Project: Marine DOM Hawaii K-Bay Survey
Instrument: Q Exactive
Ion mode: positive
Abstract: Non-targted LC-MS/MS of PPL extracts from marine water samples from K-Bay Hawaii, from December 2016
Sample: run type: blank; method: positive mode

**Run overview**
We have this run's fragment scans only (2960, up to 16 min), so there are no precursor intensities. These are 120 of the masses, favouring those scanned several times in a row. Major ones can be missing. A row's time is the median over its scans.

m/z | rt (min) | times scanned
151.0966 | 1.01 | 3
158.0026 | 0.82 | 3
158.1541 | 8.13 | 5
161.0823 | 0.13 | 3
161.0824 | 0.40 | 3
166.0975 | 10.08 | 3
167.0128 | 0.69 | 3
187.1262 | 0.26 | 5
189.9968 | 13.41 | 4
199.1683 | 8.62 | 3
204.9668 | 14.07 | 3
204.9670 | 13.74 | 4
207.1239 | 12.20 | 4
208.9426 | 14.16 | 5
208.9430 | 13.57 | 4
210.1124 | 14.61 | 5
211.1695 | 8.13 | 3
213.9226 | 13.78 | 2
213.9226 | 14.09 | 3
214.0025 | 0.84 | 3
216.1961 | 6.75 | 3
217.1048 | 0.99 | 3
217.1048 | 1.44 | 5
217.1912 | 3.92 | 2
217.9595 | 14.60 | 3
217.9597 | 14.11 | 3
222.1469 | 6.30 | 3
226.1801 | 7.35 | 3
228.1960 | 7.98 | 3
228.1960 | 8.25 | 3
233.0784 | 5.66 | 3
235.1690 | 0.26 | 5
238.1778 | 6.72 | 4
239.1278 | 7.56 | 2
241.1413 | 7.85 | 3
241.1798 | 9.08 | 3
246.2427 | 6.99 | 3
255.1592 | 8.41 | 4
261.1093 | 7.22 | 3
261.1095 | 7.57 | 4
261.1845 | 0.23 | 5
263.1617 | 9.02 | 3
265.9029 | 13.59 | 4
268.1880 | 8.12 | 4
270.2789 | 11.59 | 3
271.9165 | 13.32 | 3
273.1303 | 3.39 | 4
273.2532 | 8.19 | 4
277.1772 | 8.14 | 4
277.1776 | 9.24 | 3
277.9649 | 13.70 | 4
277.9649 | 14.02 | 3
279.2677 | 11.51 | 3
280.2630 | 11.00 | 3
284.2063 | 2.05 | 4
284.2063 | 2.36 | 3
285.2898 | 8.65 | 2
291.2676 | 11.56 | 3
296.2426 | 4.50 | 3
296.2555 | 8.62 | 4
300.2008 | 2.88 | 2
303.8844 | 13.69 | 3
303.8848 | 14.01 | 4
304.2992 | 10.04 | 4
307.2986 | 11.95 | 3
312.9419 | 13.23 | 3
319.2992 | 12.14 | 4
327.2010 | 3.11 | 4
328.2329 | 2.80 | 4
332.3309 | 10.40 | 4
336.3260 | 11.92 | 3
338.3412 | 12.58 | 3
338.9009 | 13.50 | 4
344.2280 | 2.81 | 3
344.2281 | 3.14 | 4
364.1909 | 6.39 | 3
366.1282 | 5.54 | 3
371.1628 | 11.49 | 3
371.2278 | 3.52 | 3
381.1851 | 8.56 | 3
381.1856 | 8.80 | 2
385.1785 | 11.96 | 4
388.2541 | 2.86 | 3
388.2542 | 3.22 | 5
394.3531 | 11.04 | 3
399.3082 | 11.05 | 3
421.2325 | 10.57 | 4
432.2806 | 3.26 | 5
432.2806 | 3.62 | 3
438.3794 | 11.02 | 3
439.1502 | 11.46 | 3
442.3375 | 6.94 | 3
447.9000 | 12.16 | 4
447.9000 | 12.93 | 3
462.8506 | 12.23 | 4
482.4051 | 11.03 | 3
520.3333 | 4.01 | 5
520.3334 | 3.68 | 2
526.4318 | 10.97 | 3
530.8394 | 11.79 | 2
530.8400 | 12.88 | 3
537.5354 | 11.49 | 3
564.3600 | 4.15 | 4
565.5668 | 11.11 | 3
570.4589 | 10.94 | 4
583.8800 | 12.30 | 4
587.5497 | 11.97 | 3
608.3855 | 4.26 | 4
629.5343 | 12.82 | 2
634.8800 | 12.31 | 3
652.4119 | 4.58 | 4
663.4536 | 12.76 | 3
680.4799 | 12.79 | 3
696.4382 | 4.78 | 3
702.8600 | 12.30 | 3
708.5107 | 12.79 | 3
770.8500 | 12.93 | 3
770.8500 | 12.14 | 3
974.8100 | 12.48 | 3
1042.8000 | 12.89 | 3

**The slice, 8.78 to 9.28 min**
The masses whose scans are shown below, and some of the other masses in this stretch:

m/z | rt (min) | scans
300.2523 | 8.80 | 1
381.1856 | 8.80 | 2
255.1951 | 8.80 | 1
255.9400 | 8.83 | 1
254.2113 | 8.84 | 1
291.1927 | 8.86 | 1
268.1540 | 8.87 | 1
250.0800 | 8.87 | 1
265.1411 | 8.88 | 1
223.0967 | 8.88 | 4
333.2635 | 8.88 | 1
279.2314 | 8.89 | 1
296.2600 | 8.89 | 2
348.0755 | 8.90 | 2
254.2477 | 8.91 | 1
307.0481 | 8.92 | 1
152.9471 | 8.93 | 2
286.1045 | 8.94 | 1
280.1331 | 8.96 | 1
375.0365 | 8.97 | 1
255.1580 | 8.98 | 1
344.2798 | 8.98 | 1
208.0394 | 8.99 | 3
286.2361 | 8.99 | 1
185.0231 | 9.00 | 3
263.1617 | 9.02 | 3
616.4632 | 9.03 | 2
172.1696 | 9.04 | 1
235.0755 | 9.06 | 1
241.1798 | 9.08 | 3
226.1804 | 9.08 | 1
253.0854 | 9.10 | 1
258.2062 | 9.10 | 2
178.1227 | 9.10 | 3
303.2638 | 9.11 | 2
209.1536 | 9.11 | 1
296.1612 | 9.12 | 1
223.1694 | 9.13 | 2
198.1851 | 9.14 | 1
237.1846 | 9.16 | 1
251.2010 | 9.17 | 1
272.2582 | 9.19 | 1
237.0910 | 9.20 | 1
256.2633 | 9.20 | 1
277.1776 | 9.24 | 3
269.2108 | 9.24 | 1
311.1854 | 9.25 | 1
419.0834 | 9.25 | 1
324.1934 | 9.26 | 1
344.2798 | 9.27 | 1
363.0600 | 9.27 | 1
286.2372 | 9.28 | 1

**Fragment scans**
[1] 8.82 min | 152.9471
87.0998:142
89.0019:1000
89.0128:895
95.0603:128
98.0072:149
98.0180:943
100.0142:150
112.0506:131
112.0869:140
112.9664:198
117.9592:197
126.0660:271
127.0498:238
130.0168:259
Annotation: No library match. No confident formula.

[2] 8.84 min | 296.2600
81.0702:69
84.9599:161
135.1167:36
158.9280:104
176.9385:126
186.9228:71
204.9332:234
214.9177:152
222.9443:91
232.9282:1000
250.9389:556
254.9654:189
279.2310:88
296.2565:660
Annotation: Best ion formula, uncertain: C18H34NO2+. This spectrum alone may not be enough to confirm it. Some main peaks are unassigned, so the spectrum may be mixed.

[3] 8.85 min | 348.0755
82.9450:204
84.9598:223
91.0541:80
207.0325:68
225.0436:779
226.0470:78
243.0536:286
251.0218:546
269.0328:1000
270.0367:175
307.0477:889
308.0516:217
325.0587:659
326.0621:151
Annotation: Likely metal adduct ion.

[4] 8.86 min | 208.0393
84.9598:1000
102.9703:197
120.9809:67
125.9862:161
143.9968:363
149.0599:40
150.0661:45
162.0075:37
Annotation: Reads as calcium adduct ion (CaC7H10N3O2+).

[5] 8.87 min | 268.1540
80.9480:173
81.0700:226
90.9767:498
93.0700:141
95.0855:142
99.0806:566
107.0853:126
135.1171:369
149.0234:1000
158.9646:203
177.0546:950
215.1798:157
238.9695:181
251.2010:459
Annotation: Best ion formula, uncertain: C14H22NO4+. This scan alone may not settle the call. Some main peaks are unassigned, so the spectrum may be mixed.

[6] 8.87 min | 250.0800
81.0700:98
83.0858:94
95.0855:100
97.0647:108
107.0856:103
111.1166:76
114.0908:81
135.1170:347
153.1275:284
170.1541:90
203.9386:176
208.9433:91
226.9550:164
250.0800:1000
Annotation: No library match. No confident formula.

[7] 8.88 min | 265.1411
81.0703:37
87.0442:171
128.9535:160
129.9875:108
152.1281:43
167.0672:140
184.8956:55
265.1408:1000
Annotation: Best ion formula, uncertain: C13H22NaO4+.

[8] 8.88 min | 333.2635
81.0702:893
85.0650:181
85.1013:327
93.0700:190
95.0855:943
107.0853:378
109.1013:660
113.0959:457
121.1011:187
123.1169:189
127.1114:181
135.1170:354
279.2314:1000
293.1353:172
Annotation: C18H37O5+; most likely C18H36O5 as [M+H]+. No structure assigned.
Fragment ions:
- m/z 81.0702 C6H9+
- m/z 85.0650 C5H9O+
- m/z 85.1013 C6H13+
- m/z 93.0700 C7H9+
- m/z 95.0855 C7H11+
- m/z 107.0853 C8H11+
- m/z 109.1013 C8H13+
- m/z 113.0959 C7H13O+
- m/z 121.1011 C9H13+
- m/z 123.1169 C9H15+
- m/z 127.1114 C8H15O+
- m/z 135.1170 C10H15+
- m/z 279.2314 C18H31O2+ loss of 3 H2O
Possible structures for C18H36O5 [M+H]+ (probability):
- 9,11,12-trihydroxyoctadecanoic acid, CCCCCCC(O)C(O)CC(O)CCCCCCCC(=O)O 9%
- 10,11,12-trihydroxyoctadecanoic acid, CCCCCCC(O)C(O)C(O)CCCCCCCCC(=O)O 6%
- 9,10,12-trihydroxyoctadecanoic acid, CCCCCCC(O)CC(O)C(O)CCCCCCCC(=O)O 5%
- something else 80%

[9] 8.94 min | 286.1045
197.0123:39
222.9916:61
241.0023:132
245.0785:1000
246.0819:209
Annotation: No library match. Candidate ion formulas, none certain: C9H21NO7P+ 0.16.

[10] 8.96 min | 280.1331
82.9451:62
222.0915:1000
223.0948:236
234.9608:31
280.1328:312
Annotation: C18H18NO2+; most likely C18H17NO2 as [M+H]+. No structure assigned.
Fragment ions:
- m/z 222.0915 C15H12NO+ loss of C3H6O
- m/z 280.1328 C18H18NO2+ (precursor)

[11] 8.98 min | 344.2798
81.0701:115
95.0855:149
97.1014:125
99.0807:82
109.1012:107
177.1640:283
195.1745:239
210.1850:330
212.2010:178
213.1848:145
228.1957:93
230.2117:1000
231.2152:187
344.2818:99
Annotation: Composition C19H38NO4+; not identified further.
Fragment ions:
- m/z 81.0701 C6H9+
- m/z 95.0855 C7H11+
- m/z 97.1014 C7H13+
- m/z 99.0807 C6H11O+
- m/z 109.1012 C8H13+
- m/z 177.1640 C13H21+
- m/z 195.1745 C13H23O+
- m/z 210.1850 C13H24NO+
- m/z 212.2010 C13H26NO+
- m/z 213.1848 C13H25O2+
- m/z 228.1957 C13H26NO2+
- m/z 230.2117 C13H28NO2+
- m/z 344.2818 C19H38NO4+ (precursor)

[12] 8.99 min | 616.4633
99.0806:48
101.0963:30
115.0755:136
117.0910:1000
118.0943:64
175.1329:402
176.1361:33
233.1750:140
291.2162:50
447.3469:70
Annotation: PPG (10), CC(O)COC(C)COC(C)COC(C)COC(C)COC(C)COC(C)COC(C)COC(C)COC(C)CO or a close isomer (C30H62O11, [M+NH4]+). Likely class: Organooxygen compounds.
Fragment ions:
- m/z 99.0806 C6H11O+
- m/z 115.0755 C6H11O2+
- m/z 117.0910 C6H13O2+
- m/z 175.1329 C9H19O3+
- m/z 233.1750 C12H25O4+
- m/z 291.2162 C15H31O5+
Possible structures for C30H62O11 [M+NH4]+ (probability):
- PPG (10), CC(O)COC(C)COC(C)COC(C)COC(C)COC(C)COC(C)COC(C)COC(C)COC(C)CO 48%
- CC(O)COC(C)COC(C)COC(C)COC(C)COCC(C)OCC(C)OCC(C)OCC(C)OCC(C)O 10%
- something else 42%

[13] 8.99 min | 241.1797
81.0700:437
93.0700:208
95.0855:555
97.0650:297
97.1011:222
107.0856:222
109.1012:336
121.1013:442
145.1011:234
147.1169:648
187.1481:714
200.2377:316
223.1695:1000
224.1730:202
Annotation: A weak lead: FA 14:2;O, C14H24O3, [M+H]+.
Fragment ions:
- m/z 81.0700 C6H9+
- m/z 93.0700 C7H9+
- m/z 95.0855 C7H11+
- m/z 97.0650 C6H9O+
- m/z 97.1011 C7H13+
- m/z 107.0856 C8H11+
- m/z 109.1012 C8H13+
- m/z 121.1013 C9H13+
- m/z 145.1011 C11H13+
- m/z 147.1169 C11H15+
- m/z 187.1481 C14H19+ loss of 3 H2O
- m/z 223.1695 C14H23O2+ loss of H2O

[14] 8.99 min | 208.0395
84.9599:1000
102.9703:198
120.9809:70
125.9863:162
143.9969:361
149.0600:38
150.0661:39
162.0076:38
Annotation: Reads as calcium adduct ion (CaC7H10N3O2+).

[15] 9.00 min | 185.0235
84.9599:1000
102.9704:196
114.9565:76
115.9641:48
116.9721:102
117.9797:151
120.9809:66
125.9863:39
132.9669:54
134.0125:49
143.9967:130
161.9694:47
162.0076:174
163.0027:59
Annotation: Likely inorganic or metal-containing ion.

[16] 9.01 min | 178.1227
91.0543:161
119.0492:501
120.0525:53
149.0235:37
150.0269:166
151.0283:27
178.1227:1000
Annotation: Composition C11H16NO+; not identified further.
Fragment ions:
- m/z 91.0543 C7H7+ loss of C4H9NO
- m/z 119.0492 C8H7O+ loss of C3H9N
- m/z 178.1227 C11H16NO+ (precursor)
Possible structures for C11H16NO [M]+ (probability):
- trimethyl(phenacyl)azanium, C[N+](C)(C)CC(=O)c1ccccc1 51%
- something else 49%

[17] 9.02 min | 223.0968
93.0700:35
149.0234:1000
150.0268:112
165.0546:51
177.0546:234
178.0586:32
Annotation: Diethyl phthalate, CCOC(=O)c1ccccc1C(=O)OCC; C12H14O4, [M+H]+. No standard was run.
Fragment ions:
- m/z 149.0234 C8H5O3+ loss of C4H10O
- m/z 165.0546 C9H9O3+ loss of C3H6O
- m/z 177.0546 C10H9O3+ loss of C2H6O
Possible structures for C12H14O4 [M+H]+ (probability):
- Diethyl phthalate, CCOC(=O)c1ccccc1C(=O)OCC 92%
- something else 8%

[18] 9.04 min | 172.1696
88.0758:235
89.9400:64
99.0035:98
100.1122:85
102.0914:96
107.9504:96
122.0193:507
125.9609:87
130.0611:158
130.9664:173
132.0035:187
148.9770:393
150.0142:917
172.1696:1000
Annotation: C10H22NO+; most likely C10H21NO as [M+H]+. No structure assigned. Some main peaks are unassigned, so the spectrum may be mixed.

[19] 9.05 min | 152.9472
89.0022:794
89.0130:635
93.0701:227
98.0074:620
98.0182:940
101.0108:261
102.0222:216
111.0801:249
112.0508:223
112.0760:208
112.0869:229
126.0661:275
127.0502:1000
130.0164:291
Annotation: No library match. No confident formula.

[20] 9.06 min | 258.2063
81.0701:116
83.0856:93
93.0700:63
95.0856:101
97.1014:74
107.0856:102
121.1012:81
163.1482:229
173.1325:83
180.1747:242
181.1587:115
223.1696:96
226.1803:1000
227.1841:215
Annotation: Comes out with scan 13, and together they fit one molecule, C14H24O3, as [M+H]+ there and [M+NH4]+ here. So this ion is probably C14H28NO3+.
Fragment ions:
- m/z 81.0701 C6H9+
- m/z 83.0856 C6H11+
- m/z 93.0700 C7H9+
- m/z 95.0856 C7H11+
- m/z 97.1014 C7H13+
- m/z 107.0856 C8H11+
- m/z 121.1012 C9H13+
- m/z 163.1482 C12H19+
- m/z 173.1325 C13H17+
- m/z 180.1747 C12H22N+ loss of C2H6O3
- m/z 181.1587 C12H21O+ loss of C2H7NO2
- m/z 223.1696 C14H23O2+ loss of H2O + NH3
- m/z 226.1803 C13H24NO2+ loss of CH4O
Possible structures for C14H27NO3 [M+H]+ (probability):
- COC(=O)CCCCCCCCCCCC(N)=O (in silico) 9%
- 14-amino-14-oxotetradecanoic acid, NC(=O)CCCCCCCCCCCCC(=O)O (in silico) 3%
- something else 88%

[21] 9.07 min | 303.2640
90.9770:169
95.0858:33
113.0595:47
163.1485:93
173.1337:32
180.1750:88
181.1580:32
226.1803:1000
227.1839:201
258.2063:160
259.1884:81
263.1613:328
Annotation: Tentatively Gly-C14:0, CCCCCCCCCCCCCC(=O)NCC(=O)O or a related isomer (C16H31NO3, [M+NH4]+).
Fragment ions:
- m/z 113.0595 C6H9O2+
- m/z 163.1485 C12H19+
- m/z 226.1803 C13H24NO2+
- m/z 258.2063 C14H28NO3+ loss of C2H7N
Possible structures for C16H31NO3 [M+NH4]+ (probability):
- Gly-C14:0, CCCCCCCCCCCCCC(=O)NCC(=O)O 9%
- CC(C)NC(=O)CCCCCCCCCCCC(=O)O (in silico) 3%
- something else 88%

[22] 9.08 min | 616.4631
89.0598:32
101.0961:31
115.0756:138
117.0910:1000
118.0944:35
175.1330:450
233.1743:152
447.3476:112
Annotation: PPG (10), CC(O)COC(C)COC(C)COC(C)COC(C)COC(C)COC(C)COC(C)COC(C)COC(C)CO or a close isomer (C30H62O11, [M+NH4]+). Likely class: Organooxygen compounds.
Fragment ions:
- m/z 115.0756 C6H11O2+
- m/z 117.0910 C6H13O2+
- m/z 175.1330 C9H19O3+
- m/z 233.1743 C12H25O4+
Possible structures for C30H62O11 [M+NH4]+ (probability):
- PPG (10), CC(O)COC(C)COC(C)COC(C)COC(C)COC(C)COC(C)COC(C)COC(C)COC(C)CO 47%
- CC(O)COC(C)COC(C)COC(C)COC(C)COCC(C)OCC(C)OCC(C)OCC(C)OCC(C)O 10%
- something else 43%

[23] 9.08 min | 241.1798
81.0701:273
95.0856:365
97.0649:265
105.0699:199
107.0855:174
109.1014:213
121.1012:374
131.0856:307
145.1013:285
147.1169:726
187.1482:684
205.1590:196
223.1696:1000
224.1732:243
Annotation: A weak lead: FA 14:2;O, C14H24O3, [M+H]+.
Fragment ions:
- m/z 81.0701 C6H9+
- m/z 95.0856 C7H11+
- m/z 97.0649 C6H9O+
- m/z 105.0699 C8H9+
- m/z 107.0855 C8H11+
- m/z 109.1014 C8H13+
- m/z 121.1012 C9H13+
- m/z 131.0856 C10H11+
- m/z 145.1013 C11H13+
- m/z 147.1169 C11H15+
- m/z 187.1482 C14H19+ loss of 3 H2O
- m/z 205.1590 C14H21O+ loss of 2 H2O
- m/z 223.1696 C14H23O2+ loss of H2O

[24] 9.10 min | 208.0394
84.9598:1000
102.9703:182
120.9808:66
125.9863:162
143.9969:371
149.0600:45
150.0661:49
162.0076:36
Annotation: Reads as calcium adduct ion (CaC7H10N3O2+).

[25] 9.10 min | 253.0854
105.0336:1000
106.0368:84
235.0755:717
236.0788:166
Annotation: C16H13O3+; most likely C16H12O3 as [M+H]+. No structure assigned.
Fragment ions:
- m/z 105.0336 C7H5O+
- m/z 235.0755 C16H11O2+ loss of H2O

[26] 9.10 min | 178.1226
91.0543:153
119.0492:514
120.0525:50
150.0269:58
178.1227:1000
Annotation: Composition C11H16NO+; not identified further.
Fragment ions:
- m/z 91.0543 C7H7+ loss of C4H9NO
- m/z 119.0492 C8H7O+ loss of C3H9N
- m/z 178.1227 C11H16NO+ (precursor)
Possible structures for C11H16NO [M]+ (probability):
- trimethyl(phenacyl)azanium, C[N+](C)(C)CC(=O)c1ccccc1 51%
- something else 49%

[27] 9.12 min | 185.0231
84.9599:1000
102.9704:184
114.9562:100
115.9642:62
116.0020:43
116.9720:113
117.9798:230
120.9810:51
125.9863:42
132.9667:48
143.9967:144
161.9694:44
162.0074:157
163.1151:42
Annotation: Likely inorganic or metal-containing ion.

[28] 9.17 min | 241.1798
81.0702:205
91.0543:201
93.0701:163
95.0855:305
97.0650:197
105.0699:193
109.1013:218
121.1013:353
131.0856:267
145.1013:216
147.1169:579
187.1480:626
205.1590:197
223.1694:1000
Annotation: Composition C14H25O3+; not identified further.
Fragment ions:
- m/z 81.0702 C6H9+
- m/z 91.0543 C7H7+
- m/z 93.0701 C7H9+
- m/z 95.0855 C7H11+
- m/z 97.0650 C6H9O+
- m/z 105.0699 C8H9+
- m/z 109.1013 C8H13+
- m/z 121.1013 C9H13+
- m/z 131.0856 C10H11+
- m/z 145.1013 C11H13+
- m/z 147.1169 C11H15+
- m/z 187.1480 C14H19+ loss of 3 H2O
- m/z 205.1590 C14H21O+ loss of 2 H2O
- m/z 223.1694 C14H23O2+ loss of H2O

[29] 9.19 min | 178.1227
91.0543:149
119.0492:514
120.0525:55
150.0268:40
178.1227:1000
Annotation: Composition C11H16NO+; not identified further.
Fragment ions:
- m/z 91.0543 C7H7+ loss of C4H9NO
- m/z 119.0492 C8H7O+ loss of C3H9N
- m/z 178.1227 C11H16NO+ (precursor)
Possible structures for C11H16NO [M]+ (probability):
- trimethyl(phenacyl)azanium, C[N+](C)(C)CC(=O)c1ccccc1 51%
- something else 49%

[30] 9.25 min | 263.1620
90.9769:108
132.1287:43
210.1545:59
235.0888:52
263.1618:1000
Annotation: This mass peaks at the same time as that of scan 13, and together they fit one molecule, C14H24O3, as [M+H]+ there and [M+Na]+ here. So this ion is probably C14H24NaO3+.

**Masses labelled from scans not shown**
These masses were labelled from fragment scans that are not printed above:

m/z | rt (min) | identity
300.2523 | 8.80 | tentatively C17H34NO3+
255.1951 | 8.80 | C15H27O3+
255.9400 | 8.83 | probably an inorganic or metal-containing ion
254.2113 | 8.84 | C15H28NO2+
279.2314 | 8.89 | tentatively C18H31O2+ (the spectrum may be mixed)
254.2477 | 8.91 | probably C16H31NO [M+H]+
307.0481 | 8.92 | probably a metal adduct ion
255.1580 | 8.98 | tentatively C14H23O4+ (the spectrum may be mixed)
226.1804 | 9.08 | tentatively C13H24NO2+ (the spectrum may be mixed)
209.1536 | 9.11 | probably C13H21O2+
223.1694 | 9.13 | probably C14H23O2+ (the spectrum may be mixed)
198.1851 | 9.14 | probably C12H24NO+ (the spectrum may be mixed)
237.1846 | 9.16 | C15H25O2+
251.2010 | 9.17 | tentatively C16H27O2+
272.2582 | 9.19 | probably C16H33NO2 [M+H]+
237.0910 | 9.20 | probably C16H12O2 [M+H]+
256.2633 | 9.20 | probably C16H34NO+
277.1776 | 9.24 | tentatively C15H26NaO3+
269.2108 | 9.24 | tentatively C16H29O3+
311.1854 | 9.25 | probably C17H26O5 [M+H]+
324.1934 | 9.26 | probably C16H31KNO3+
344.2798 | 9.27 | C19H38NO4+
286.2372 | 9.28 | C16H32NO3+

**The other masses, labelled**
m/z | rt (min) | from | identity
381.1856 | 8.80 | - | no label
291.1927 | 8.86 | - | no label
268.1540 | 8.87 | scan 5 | tentatively C14H22NO4+ (the spectrum may be mixed)
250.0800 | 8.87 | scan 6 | no label
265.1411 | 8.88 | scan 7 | tentatively C13H22NaO4+
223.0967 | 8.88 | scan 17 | Diethyl phthalate, C12H14O4 [M+H]+, usually a lab contaminant
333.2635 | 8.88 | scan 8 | probably C18H36O5 [M+H]+
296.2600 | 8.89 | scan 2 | tentatively C18H34NO2+ (the spectrum may be mixed)
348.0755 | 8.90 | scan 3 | probably a metal adduct ion
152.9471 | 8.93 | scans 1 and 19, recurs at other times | no label (perhaps background, or a peak's tail)
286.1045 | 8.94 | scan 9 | no label
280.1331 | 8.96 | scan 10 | probably C18H17NO2 [M+H]+
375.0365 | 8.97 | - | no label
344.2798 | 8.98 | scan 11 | C19H38NO4+
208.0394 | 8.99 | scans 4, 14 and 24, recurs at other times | probably a calcium adduct ion (perhaps background, or a peak's tail)
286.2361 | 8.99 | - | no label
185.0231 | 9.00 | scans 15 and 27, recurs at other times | probably an inorganic or metal-containing ion (perhaps background, or a peak's tail)
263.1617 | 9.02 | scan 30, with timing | probably [M+Na]+ of the molecule that gives 241.1798 (tentatively FA 14:2;O)
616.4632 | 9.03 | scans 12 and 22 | PPG (10) or an isomer, C30H62O11 [M+NH4]+, usually a lab contaminant
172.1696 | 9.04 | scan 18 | probably C10H21NO [M+H]+ (the spectrum may be mixed)
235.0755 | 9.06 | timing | probably [M+H-H2O]+ of the molecule that gives 253.0854 (C16H12O3)
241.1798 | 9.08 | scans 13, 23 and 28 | tentatively FA 14:2;O, C14H24O3 [M+H]+
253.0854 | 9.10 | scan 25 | probably C16H12O3 [M+H]+
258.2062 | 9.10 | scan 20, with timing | probably [M+NH4]+ of the molecule that gives 241.1798 (tentatively FA 14:2;O)
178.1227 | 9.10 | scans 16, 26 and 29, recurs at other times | C11H16NO+ (perhaps background, or a peak's tail)
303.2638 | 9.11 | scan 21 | tentatively Gly-C14:0 or an isomer, C16H31NO3 [M+NH4]+
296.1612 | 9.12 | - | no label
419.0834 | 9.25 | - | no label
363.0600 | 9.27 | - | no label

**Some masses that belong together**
- At 9.08 min, 3 masses probably come from one molecule, tentatively FA 14:2;O (C14H24O3): 241.1798 [M+H]+, 263.1617 [M+Na]+ and 258.2062 [M+NH4]+.
- At 9.10 min, 2 masses probably come from one molecule, C16H12O3: 253.0854 [M+H]+ and 235.0755 [M+H-H2O]+.